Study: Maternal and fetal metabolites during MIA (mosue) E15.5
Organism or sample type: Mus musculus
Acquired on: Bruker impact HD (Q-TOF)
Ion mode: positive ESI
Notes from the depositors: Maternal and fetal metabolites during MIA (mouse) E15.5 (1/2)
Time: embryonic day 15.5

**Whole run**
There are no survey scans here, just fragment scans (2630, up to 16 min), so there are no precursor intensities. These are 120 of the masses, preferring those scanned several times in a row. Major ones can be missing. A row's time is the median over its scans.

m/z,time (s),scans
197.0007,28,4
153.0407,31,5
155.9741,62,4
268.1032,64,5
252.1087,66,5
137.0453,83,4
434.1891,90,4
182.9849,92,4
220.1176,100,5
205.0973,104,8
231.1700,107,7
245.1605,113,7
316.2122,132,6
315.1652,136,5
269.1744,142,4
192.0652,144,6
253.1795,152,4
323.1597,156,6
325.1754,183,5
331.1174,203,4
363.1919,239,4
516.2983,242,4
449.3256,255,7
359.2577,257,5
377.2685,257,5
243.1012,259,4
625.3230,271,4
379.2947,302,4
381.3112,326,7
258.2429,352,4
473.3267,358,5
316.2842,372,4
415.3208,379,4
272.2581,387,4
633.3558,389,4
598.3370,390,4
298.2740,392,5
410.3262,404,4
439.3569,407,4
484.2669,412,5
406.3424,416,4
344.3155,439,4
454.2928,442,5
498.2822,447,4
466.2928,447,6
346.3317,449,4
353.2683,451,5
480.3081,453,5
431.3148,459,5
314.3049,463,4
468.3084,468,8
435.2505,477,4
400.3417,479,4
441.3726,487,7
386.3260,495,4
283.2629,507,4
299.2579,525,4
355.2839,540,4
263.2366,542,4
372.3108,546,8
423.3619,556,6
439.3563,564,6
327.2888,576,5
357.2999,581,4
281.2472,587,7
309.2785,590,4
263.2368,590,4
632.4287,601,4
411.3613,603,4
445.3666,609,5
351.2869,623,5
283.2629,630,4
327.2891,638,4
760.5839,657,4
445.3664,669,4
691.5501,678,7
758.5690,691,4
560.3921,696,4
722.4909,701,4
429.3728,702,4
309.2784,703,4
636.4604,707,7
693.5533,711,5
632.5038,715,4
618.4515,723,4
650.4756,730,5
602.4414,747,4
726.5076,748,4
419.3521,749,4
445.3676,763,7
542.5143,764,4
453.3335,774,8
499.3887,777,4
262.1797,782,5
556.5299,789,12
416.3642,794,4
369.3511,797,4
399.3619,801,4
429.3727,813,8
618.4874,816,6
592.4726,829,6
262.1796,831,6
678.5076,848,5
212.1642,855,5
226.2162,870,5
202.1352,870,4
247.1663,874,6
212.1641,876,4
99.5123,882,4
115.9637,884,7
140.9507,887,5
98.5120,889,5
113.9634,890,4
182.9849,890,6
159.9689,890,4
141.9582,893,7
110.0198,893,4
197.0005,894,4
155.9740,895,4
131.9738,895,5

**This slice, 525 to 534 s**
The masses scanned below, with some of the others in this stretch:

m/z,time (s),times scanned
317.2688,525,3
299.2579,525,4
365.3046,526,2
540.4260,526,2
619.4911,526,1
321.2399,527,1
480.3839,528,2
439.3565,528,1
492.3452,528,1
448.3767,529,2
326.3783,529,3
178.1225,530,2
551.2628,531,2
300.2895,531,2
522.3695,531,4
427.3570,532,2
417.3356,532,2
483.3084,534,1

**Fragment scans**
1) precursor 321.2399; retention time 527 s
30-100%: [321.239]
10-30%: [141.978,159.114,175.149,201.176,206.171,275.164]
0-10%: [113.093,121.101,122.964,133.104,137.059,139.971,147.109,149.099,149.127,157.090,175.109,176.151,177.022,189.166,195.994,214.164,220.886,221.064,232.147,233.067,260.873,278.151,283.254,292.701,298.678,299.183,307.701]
Tentative composition C18H34NaO3+.

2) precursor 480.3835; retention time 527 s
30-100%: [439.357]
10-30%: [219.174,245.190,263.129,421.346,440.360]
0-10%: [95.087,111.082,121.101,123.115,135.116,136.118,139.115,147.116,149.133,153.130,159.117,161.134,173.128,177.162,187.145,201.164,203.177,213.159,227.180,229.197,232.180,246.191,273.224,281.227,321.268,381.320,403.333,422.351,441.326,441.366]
Composition C32H50NO2+; not identified further. Another ion of the same compound would help confirm this.
Annotated peaks: 121.101 C9H13+; 135.116 C10H15+; 149.133 C11H17+; 159.117 C12H15+; 219.174 C15H23O+; 227.180 C17H23+; 245.190 C17H25O+; 421.346 C30H45O+ (loss of C2H5NO); 439.357 C30H47O2+ (loss of C2H3N)

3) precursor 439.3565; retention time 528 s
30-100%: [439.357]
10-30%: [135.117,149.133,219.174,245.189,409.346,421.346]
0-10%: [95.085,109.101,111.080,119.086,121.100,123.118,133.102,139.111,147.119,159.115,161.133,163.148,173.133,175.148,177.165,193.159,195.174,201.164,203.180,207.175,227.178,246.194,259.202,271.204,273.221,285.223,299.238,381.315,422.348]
Composition C30H47O2+; not identified further.
Annotated peaks: 95.085 C7H11+; 109.101 C8H13+; 111.080 C7H11O+; 119.086 C9H11+; 123.118 C9H15+; 133.102 C10H13+; 135.117 C10H15+; 139.111 C9H15O+; 149.133 C11H17+; 161.133 C12H17+; 163.148 C12H19+; 173.133 C13H17+; 175.148 C13H19+; 193.159 C13H21O+; 195.174 C13H23O+; 219.174 C15H23O+; 245.189 C17H25O+; 273.221 C19H29O+; 381.315 C27H41O+ (loss of C3H6O); 409.346 C29H45O+ (loss of CH2O); 421.346 C30H45O+ (loss of H2O); 439.357 C30H47O2+ (precursor)

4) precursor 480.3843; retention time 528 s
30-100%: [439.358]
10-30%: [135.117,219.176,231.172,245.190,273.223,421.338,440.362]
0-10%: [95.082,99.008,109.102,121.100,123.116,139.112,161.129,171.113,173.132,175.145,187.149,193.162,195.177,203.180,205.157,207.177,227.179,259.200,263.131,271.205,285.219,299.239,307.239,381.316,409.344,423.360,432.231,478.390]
Tentative composition C32H50NO2+. Another ion of the same compound would help confirm this.
Annotated peaks: 123.116 C9H15+; 135.117 C10H15+; 203.180 C15H23+; 227.179 C17H23+; 245.190 C17H25O+; 271.205 C19H27O+; 423.360 C30H47O+ (loss of C2H3NO); 439.358 C30H47O2+ (loss of C2H3N)

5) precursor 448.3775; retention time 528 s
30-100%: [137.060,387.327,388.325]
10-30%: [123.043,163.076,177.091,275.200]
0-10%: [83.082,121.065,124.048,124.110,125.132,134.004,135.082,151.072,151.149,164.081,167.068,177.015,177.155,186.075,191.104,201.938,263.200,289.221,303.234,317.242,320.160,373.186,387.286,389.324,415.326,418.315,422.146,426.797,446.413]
Tentative composition C28H50NO3+.
Annotated peaks: 121.065 C8H9O+; 123.043 C7H7O2+; 137.060 C8H9O2+; 177.091 C11H13O2+; 275.200 C18H27O2+

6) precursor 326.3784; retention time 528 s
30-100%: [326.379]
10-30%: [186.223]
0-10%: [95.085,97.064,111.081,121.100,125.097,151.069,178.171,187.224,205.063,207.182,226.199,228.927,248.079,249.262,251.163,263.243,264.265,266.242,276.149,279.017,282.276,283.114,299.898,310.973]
Tentative composition C22H48N+. A better scan would help confirm this.

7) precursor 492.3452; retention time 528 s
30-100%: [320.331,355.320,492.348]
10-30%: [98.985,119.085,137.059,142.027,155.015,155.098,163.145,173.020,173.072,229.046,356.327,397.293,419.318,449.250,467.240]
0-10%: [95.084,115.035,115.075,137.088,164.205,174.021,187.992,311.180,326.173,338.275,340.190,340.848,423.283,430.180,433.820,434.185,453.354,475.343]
Low-mass fragments fit 115.075 C6H11O2+.

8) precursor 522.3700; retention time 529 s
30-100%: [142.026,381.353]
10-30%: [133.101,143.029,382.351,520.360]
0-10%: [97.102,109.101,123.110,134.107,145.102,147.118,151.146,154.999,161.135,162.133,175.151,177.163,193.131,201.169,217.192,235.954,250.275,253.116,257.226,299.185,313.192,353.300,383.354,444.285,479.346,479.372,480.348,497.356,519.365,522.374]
Tentative composition C30H53NO4P+.
Annotated peaks: 97.102 C7H13+; 109.101 C8H13+; 133.101 C10H13+; 142.026 C2H9NO4P+; 177.163 C13H21+; 257.226 C19H29+; 313.192 C17H30O3P+; 522.374 C30H53NO4P+ (precursor)

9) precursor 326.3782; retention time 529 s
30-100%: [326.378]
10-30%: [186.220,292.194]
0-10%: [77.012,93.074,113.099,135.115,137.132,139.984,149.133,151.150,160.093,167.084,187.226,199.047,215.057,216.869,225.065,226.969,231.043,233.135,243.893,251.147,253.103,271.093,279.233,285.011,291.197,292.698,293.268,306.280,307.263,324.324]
Tentative composition C22H48N+.

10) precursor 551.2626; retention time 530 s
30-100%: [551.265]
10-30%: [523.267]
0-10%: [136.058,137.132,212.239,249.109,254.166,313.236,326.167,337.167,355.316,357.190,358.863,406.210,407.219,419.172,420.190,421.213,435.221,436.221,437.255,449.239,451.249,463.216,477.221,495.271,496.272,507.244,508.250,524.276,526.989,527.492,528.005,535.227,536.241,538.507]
Precursor loses CO to 523.267. Low-mass fragments fit 137.132 C10H17+.

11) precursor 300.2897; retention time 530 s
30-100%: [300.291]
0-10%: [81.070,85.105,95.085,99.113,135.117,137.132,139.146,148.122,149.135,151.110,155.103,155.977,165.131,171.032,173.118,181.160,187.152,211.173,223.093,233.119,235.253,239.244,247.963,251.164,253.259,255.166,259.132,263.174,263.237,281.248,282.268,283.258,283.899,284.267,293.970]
Tentative composition C18H38NO2+.

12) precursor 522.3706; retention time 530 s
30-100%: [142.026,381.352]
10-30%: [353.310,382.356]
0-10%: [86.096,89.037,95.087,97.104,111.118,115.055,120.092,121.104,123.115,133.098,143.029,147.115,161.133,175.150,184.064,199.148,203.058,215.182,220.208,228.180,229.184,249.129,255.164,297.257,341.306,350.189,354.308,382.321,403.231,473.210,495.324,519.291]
Tentative composition C30H53NO4P+.
Annotated peaks: 142.026 C2H9NO4P+; 199.148 C15H19+; 297.257 C22H33+; 381.352 C28H45+

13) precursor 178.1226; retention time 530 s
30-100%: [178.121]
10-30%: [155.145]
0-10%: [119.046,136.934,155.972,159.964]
Tentative composition C11H16NO+.

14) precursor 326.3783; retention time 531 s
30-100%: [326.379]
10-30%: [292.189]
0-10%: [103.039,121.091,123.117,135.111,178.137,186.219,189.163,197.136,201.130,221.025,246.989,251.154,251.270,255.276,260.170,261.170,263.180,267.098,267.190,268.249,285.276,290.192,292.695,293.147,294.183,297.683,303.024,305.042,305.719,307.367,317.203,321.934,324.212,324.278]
Tentative composition C22H48N+. A better scan would help confirm this.

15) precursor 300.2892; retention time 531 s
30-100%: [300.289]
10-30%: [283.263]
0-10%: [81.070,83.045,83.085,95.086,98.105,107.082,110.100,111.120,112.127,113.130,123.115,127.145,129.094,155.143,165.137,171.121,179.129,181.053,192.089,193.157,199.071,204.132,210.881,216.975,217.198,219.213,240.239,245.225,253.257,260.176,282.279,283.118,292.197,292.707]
Composition C18H38NO2+; not identified further.
Possible structures for C18H37NO2 [M+H]+ (probability): 0.25 Palmitoylethanolamide, CCCCCCCCCCCCCCCC(=O)NCCO; 0.75 none of these
Annotated peaks: 81.070 C6H9+; 83.085 C6H11+; 95.086 C7H11+; 155.143 C10H19O+; 282.279 C18H36NO+ (loss of H2O); 283.263 C18H35O2+ (loss of NH3); 300.289 C18H38NO2+ (precursor)

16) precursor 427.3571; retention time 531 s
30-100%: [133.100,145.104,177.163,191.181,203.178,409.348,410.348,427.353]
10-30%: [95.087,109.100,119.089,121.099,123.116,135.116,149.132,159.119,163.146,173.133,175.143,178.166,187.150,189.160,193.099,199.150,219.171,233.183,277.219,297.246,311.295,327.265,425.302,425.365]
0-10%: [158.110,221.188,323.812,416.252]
Low-mass fragments fit 149.132 C11H17+, 133.100 C10H13+.

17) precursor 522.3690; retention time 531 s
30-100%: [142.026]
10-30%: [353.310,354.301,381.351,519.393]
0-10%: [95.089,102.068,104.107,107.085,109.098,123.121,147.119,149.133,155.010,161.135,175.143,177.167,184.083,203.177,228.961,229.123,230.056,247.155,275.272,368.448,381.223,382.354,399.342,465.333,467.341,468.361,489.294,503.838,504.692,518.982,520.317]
Low-mass fragments fit 149.133 C11H17+, 104.107 C5H14NO+.

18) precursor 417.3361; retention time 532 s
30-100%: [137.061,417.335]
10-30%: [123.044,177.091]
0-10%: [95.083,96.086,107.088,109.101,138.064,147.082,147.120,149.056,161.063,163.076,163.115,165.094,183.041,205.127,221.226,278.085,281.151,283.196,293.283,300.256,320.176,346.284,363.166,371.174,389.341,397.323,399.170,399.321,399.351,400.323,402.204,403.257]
Ion C27H45O3+, likely [M+H]+ of C27H44O3; structure open.

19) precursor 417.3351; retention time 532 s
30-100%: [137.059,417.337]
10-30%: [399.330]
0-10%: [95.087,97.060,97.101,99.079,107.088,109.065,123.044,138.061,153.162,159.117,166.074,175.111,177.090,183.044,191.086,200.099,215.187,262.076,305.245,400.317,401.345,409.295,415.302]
Tentative composition C27H45O3+.
Annotated peaks: 109.065 C7H9O+; 123.044 C7H7O2+; 137.059 C8H9O2+; 417.337 C27H45O3+ (precursor)

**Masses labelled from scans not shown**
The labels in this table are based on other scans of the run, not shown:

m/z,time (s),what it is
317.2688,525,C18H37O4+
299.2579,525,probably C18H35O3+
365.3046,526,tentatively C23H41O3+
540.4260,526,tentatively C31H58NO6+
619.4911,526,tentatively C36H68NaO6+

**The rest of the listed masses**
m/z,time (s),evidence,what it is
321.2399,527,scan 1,tentatively C18H34NaO3+
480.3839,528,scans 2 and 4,probably C32H50NO2+
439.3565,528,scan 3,C30H47O2+
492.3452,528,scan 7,not assigned
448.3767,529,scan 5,tentatively C28H50NO3+
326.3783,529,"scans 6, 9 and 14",tentatively C22H48N+
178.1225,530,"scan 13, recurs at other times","tentatively C11H16NO+ (perhaps background, or a peak's tail)"
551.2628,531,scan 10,not assigned
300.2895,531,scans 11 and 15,tentatively C18H38NO2+
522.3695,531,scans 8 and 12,tentatively C30H53NO4P+
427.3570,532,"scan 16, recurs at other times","not assigned (perhaps background, or a peak's tail)"
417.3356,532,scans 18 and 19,probably C27H44O3 [M+H]+
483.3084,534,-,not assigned